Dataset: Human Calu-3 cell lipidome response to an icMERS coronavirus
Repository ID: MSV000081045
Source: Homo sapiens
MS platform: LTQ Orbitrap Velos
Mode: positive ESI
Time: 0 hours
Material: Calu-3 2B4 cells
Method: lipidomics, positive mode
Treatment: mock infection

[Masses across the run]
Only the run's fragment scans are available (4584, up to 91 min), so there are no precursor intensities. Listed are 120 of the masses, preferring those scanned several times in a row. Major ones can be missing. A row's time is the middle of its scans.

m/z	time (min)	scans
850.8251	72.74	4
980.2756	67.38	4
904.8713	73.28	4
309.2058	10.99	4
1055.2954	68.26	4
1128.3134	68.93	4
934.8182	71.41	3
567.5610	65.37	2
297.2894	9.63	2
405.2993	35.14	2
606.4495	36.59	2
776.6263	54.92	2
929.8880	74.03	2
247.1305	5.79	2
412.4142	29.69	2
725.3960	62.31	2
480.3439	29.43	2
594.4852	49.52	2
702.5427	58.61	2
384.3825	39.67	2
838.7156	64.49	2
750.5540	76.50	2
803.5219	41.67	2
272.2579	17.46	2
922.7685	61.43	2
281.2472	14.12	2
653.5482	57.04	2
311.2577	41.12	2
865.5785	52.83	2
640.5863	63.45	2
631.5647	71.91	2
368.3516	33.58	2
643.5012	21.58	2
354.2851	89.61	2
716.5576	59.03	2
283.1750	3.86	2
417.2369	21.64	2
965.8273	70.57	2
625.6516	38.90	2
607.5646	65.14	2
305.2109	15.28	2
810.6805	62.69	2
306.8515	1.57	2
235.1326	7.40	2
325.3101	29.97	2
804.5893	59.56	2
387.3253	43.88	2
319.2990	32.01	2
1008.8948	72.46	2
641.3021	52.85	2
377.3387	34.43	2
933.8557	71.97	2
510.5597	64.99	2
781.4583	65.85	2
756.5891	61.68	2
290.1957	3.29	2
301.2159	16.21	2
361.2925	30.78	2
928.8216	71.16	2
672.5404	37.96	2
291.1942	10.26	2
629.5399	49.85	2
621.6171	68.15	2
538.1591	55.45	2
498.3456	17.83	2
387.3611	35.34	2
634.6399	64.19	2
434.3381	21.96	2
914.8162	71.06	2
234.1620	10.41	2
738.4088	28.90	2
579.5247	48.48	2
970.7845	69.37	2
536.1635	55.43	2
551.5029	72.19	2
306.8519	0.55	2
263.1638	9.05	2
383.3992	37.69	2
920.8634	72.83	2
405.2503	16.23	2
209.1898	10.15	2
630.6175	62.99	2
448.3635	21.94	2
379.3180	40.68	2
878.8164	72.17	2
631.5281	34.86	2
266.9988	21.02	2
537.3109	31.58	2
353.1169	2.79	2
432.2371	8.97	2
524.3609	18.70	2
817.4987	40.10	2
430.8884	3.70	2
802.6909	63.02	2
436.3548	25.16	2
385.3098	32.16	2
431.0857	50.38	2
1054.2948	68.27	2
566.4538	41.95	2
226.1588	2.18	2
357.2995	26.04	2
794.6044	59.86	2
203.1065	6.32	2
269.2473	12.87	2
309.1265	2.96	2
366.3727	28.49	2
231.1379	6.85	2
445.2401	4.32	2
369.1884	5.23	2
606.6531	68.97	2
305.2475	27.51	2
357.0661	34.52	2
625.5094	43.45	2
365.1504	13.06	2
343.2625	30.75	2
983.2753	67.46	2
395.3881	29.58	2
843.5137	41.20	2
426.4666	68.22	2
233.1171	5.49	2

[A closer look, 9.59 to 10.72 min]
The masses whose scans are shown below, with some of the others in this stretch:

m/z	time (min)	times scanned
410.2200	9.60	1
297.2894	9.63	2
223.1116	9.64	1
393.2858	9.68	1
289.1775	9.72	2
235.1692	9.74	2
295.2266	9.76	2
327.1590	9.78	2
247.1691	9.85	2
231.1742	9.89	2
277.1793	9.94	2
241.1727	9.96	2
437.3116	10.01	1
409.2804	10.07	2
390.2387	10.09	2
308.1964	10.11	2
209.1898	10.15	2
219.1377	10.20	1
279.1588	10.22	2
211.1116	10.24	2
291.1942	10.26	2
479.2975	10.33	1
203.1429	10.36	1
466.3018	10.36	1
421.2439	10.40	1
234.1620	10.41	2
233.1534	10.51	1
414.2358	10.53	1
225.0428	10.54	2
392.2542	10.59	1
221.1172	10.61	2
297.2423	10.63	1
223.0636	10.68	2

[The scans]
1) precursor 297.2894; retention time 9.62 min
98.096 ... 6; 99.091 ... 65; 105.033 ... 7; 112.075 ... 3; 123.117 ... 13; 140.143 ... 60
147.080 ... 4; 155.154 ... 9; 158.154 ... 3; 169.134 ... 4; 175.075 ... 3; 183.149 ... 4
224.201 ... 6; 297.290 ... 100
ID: Likely formula C18H36N2O ([M+H]+, ion C18H37N2O+).
Structure candidates for C18H36N2O [M+H]+, most likely first: N-(2,2,6,6-tetramethylpiperidin-4-yl)nonanamide, CCCCCCCCC(=O)NC1CC(C)(C)NC(C)(C)C1: 16% | CC1(C)CC(OC2CC(C)(C)NC(C)(C)C2)CC(C)(C)N1: 14% | CC1(C)CCCC(C)(C)N1N1C(C)(C)CC(O)CC1(C)C: 10% | something else: 60%
Assigned peaks: 297.290 = precursor | 224.201 = C14H26NO+ | 183.149 = C10H19N2O+ | 169.134 = C9H17N2O+ | 155.154 = C9H19N2+ | 140.143 = C9H18N+ | 123.117 = C9H15+ | 112.075 = C6H10NO+ | 99.091 = C5H11N2+ | 98.096 = C6H12N+

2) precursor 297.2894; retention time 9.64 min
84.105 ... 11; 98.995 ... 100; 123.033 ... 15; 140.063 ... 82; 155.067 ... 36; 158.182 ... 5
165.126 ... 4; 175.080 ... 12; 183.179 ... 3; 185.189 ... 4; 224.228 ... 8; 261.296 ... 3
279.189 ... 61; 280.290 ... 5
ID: Composition C18H37N2O+; not identified further. A better scan would help confirm this. Some main peaks are unassigned, so the spectrum may be mixed.

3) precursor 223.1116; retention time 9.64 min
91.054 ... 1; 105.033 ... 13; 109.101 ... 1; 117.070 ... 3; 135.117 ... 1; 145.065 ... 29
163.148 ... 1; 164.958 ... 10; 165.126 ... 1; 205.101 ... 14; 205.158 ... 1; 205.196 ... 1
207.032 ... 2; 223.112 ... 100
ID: Likely formula C16H14O ([M+H]+, ion C16H15O+).
Structure candidates for C16H14O [M+H]+, most likely first: Dypnone, CC(=CC(=O)c1ccccc1)c1ccccc1: 27% | 2-methyl-1,3-diphenylprop-2-en-1-one, CC(=Cc1ccccc1)C(=O)c1ccccc1: 4% | something else: 69%
Assigned peaks: 223.112 = precursor | 205.101 = C16H13+ | 145.065 = C10H9O+ | 117.070 = C9H9+ | 105.033 = C7H5O+

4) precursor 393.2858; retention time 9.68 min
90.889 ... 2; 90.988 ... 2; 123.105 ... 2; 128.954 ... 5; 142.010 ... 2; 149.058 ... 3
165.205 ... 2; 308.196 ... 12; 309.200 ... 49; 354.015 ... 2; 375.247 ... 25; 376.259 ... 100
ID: Best ion formula, uncertain: C21H37N4O3+.
Structure candidates for C21H33N3O3 [M+NH4]+, most likely first: CC(C)(C)C(=O)Nc1cc(NC(=O)C(C)(C)C)cc(NC(=O)C(C)(C)C)c1: 35% | N-[3,5-bis(3-methylbutanoylamino)phenyl]-3-methylbutanamide, CC(C)CC(=O)Nc1cc(NC(=O)CC(C)C)cc(NC(=O)CC(C)C)c1: 18% | something else: 47%
Assigned peaks: 376.259 = C21H34N3O3+ | 308.196 = C16H26N3O3+

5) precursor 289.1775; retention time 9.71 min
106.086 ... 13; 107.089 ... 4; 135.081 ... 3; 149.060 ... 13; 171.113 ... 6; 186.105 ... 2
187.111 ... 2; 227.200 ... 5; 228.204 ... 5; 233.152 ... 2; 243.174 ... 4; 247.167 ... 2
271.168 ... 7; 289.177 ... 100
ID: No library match. No formula scored well. Precursor loses C2H2O to 247.167. Low-mass fragments fit 171.113 C8H15N2O2+, 135.081 C9H11O+, 106.086 C4H12NO2+.

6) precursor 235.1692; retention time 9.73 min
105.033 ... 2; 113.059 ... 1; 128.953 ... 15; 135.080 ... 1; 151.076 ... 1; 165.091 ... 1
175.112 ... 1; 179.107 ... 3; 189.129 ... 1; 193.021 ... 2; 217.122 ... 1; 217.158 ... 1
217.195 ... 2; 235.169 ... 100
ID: Likely formula C15H22O2 ([M+H]+, ion C15H23O2+).

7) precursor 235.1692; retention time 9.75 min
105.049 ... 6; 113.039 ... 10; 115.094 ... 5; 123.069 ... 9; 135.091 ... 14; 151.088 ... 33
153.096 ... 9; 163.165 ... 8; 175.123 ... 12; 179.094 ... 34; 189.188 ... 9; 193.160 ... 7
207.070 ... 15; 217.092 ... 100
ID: Best ion formula, uncertain: C15H23O2+. A better scan would help confirm this. Some main peaks are unassigned, so the spectrum may be mixed.

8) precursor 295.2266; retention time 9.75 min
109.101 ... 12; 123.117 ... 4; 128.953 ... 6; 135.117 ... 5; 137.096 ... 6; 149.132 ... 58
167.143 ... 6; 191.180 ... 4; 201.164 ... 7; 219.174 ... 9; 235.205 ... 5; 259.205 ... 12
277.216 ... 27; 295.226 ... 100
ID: Composition C18H31O3+; not identified further.
Assigned peaks: 295.226 = precursor | 277.216 = C18H29O2+ | 259.205 = C18H27O+ | 235.205 = C16H27O+ | 219.174 = C15H23O+ | 201.164 = C15H21+ | 191.180 = C14H23+ | 167.143 = C11H19O+ | 149.132 = C11H17+ | 137.096 = C9H13O+ | 135.117 = C10H15+ | 123.117 = C9H15+ | 109.101 = C8H13+

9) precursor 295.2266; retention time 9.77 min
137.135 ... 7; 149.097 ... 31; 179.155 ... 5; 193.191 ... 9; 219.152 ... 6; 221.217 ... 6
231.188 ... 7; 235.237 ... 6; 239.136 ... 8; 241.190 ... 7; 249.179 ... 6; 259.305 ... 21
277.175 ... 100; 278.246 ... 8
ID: Composition C18H31O3+; not identified further. A better scan would help confirm this. Some main peaks are unassigned, so the spectrum may be mixed.

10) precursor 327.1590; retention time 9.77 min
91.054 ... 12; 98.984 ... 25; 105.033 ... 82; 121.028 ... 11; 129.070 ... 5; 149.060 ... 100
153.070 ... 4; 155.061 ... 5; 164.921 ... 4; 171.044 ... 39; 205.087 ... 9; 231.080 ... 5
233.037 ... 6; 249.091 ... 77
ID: Composition C20H23O4+; not identified further.
Assigned peaks: 249.091 = C17H13O2+ | 231.080 = C17H11O+ | 205.087 = C12H13O3+ | 171.044 = C11H7O2+ | 153.070 = C12H9+ | 149.060 = C9H9O2+ | 129.070 = C10H9+ | 121.028 = C7H5O2+ | 105.033 = C7H5O+ | 91.054 = C7H7+

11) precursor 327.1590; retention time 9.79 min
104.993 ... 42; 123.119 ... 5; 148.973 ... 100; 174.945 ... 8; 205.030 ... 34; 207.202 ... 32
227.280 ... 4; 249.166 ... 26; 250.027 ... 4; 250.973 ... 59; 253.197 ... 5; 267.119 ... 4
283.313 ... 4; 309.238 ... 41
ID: Composition C20H23O4+; not identified further. A better scan would help confirm this. Some main peaks are unassigned, so the spectrum may be mixed.

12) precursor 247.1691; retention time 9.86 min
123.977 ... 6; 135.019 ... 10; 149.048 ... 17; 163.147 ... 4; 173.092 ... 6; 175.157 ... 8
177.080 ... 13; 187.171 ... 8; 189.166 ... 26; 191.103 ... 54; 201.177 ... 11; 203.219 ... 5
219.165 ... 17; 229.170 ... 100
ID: Composition C16H23O2+; not identified further. A better scan would help confirm this. Some main peaks are unassigned, so the spectrum may be mixed.

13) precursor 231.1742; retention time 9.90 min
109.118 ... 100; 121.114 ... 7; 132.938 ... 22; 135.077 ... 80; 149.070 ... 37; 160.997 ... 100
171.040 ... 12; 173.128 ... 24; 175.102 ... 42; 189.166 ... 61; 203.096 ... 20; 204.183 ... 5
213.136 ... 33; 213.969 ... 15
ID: Composition C16H23O+; not identified further. A better scan would help confirm this. Some main peaks are unassigned, so the spectrum may be mixed.

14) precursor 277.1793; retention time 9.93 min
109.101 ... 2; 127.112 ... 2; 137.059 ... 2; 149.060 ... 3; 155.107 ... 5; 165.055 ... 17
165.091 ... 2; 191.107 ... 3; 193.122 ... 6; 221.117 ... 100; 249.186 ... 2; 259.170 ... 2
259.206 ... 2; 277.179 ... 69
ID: Composition C17H25O3+; not identified further.
Assigned peaks: 277.179 = precursor | 221.117 = C13H17O3+ | 193.122 = C12H17O2+ | 165.055 = C9H9O3+ | 155.107 = C9H15O2+

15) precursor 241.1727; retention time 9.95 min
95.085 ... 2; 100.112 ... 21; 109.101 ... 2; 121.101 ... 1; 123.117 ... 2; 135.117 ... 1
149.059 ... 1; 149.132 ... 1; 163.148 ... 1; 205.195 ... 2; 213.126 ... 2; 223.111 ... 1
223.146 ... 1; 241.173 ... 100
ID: Likely N,N'-Dicyclohexylthiourea, S=C(NC1CCCCC1)NC1CCCCC1 (C13H24N2S, [M+H]+). Class: Thioureas.
Structure candidates for C13H24N2S [M+H]+, most likely first: N,N'-Dicyclohexylthiourea, S=C(NC1CCCCC1)NC1CCCCC1: 71% | something else: 29%
Assigned peaks: 241.173 = precursor | 163.148 = C12H19+ | 149.132 = C11H17+ | 135.117 = C10H15+ | 123.117 = C9H15+ | 121.101 = C9H13+ | 109.101 = C8H13+ | 100.112 = C6H14N+ from *NC1CCCCC1 | 95.085 = C7H11+

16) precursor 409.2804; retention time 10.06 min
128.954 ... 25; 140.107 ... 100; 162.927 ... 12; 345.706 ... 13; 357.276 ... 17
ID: Best ion formula, uncertain: C21H37N4O4+.
Assigned peaks: 140.107 = C8H14NO+

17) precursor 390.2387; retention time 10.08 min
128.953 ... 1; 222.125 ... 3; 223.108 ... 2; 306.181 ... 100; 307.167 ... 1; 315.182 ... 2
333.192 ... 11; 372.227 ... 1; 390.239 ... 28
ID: Likely formula C21H31N3O4 ([M+H]+, ion C21H32N3O4+).
Assigned peaks: 390.239 = precursor | 333.192 = C19H27NO4+• | 306.181 = C16H24N3O3+

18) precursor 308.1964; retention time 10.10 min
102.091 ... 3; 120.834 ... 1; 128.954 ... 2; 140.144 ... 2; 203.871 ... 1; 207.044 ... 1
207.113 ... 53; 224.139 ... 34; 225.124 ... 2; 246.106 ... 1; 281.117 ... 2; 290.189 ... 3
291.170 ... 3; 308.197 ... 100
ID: Likely formula C16H25N3O3 ([M+H]+, ion C16H26N3O3+).
Assigned peaks: 308.197 = precursor | 291.170 = C16H23N2O3+ | 224.139 = C11H18N3O2+ | 207.113 = C11H15N2O2+ | 102.091 = C5H12NO+

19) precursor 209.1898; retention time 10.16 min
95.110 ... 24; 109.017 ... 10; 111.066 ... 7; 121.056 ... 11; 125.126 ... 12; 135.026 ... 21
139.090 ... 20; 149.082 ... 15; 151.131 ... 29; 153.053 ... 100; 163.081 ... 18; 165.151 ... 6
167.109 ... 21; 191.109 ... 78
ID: Composition C14H25O+; not identified further. A better scan would help confirm this. Some main peaks are unassigned, so the spectrum may be mixed.

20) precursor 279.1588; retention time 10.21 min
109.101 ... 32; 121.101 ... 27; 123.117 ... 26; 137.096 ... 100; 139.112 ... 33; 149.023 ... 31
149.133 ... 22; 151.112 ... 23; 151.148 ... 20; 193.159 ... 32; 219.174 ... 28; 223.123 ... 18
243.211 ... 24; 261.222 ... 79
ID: Likely formula C16H22O4 ([M+H]+, ion C16H23O4+).
Structure candidates for C16H22O4 [M+H]+, most likely first: Dibutyl phthalate, CCCCOC(=O)c1ccccc1C(=O)OCCCC: 11% | Diisobutyl phthalate, CC(C)COC(=O)c1ccccc1C(=O)OCC(C)C: 3% | something else: 86%
Assigned peaks: 193.159 = C13H21O+ | 151.148 = C11H19+ | 151.112 = C10H15O+ | 149.133 = C11H17+ | 149.023 = C8H5O3+ | 139.112 = C9H15O+ | 137.096 = C9H13O+ | 123.117 = C9H15+ | 121.101 = C9H13+ | 109.101 = C8H13+

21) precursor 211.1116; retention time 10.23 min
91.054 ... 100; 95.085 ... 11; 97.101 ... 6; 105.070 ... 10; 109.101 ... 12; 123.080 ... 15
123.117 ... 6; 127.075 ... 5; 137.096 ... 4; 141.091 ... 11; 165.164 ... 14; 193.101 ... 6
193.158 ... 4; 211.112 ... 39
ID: Composition C15H15O+; not identified further. Class: Linear 1,3-diarylpropanoids.
Assigned peaks: 211.112 = precursor | 193.101 = C15H13+ | 123.080 = C8H11O+ | 105.070 = C8H9+ | 95.085 = C7H11+ | 91.054 = C7H7+

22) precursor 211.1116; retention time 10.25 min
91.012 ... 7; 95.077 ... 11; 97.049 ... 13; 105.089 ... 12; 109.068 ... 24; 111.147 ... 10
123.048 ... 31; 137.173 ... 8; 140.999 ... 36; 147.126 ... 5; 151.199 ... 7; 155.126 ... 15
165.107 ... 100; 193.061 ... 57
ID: Composition C15H15O+; not identified further. A better scan would help confirm this. Some main peaks are unassigned, so the spectrum may be mixed.

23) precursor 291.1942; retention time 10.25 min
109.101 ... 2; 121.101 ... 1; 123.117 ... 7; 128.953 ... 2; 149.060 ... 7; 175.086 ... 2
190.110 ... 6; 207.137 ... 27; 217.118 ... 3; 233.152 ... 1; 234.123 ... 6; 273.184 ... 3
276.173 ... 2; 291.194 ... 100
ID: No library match. No formula scored well. Precursor loses H2O to 273.184. Low-mass fragments fit 123.117 C9H15+, 121.101 C9H13+, 109.101 C8H13+.

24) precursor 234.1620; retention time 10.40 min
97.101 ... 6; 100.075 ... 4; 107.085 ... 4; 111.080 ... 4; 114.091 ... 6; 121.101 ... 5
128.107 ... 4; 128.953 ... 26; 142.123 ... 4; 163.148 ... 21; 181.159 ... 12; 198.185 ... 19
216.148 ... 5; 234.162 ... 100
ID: Best ion formula, uncertain: C12H25ClNO+. A better scan would help confirm this.

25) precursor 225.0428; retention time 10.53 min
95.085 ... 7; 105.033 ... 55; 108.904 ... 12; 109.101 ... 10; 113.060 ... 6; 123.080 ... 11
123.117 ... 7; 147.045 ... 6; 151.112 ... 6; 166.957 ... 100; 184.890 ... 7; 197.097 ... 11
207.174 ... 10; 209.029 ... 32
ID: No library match. No formula scored well. Low-mass fragments fit 113.060 C6H9O2+.

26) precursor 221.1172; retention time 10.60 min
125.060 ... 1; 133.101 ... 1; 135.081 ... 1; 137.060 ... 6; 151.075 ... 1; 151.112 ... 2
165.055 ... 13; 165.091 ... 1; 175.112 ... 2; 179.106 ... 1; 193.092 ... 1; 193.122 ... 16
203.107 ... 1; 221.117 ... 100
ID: Composition C13H17O3+; not identified further.
Assigned peaks: 221.117 = precursor | 203.107 = C13H15O2+ | 193.122 = C12H17O2+ | 179.106 = C11H15O2+ | 175.112 = C12H15O+ | 165.091 = C10H13O2+ | 165.055 = C9H9O3+ | 151.112 = C10H15O+ | 151.075 = C9H11O2+ | 137.060 = C8H9O2+ | 133.101 = C10H13+ | 125.060 = C7H9O2+

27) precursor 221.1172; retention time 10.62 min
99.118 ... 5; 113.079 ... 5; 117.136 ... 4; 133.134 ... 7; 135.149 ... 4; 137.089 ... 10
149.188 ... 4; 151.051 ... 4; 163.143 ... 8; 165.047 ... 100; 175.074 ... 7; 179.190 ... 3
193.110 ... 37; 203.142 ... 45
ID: Composition C13H17O3+; not identified further. A better scan would help confirm this. Some main peaks are unassigned, so the spectrum may be mixed.

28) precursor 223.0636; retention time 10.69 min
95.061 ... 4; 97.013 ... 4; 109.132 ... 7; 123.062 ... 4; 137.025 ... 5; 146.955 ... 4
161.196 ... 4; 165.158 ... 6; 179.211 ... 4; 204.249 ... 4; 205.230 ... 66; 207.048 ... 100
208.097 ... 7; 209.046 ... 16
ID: Likely siloxane background ion. A better scan would help confirm this.

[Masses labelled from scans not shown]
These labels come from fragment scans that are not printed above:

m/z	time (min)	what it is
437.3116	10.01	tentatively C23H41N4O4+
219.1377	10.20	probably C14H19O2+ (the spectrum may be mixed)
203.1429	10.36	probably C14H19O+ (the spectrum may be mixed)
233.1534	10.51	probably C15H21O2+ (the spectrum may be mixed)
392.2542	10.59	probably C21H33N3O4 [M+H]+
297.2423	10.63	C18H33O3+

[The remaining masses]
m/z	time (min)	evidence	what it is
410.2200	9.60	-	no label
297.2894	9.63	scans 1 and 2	probably C18H36N2O [M+H]+
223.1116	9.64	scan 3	probably C16H14O [M+H]+
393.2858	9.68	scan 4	tentatively C21H37N4O3+
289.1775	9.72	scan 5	no label
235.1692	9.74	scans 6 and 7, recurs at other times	probably C15H22O2 [M+H]+ (perhaps background, or a peak's tail)
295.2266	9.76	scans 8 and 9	C18H31O3+
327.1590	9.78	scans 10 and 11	C20H23O4+
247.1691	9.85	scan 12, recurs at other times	probably C16H23O2+ (the spectrum may be mixed) (perhaps background, or a peak's tail)
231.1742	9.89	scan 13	probably C16H23O+ (the spectrum may be mixed)
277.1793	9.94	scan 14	C17H25O3+
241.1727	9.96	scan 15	likely N,N'-Dicyclohexylthiourea, C13H24N2S [M+H]+, usually a lab contaminant
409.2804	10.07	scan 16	tentatively C21H37N4O4+
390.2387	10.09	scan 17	probably C21H31N3O4 [M+H]+
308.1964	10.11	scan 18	probably C16H25N3O3 [M+H]+
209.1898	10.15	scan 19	probably C14H25O+ (the spectrum may be mixed)
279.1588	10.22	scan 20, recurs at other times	probably C16H22O4 [M+H]+ (perhaps background, or a peak's tail)
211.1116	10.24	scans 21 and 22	C15H15O+
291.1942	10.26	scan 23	no label
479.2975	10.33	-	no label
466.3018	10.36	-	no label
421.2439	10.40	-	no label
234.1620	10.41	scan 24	tentatively C12H25ClNO+
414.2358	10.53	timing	probably [M+Na]+ of the molecule that gives 392.2542 (C21H33N3O4)
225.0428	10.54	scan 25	no label
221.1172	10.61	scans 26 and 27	C13H17O3+
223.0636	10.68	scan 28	probably a siloxane background ion

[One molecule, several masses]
- At 10.59 min, 2 masses probably come from one molecule, C21H33N3O4: 392.2542 [M+H]+ and 414.2358 [M+Na]+.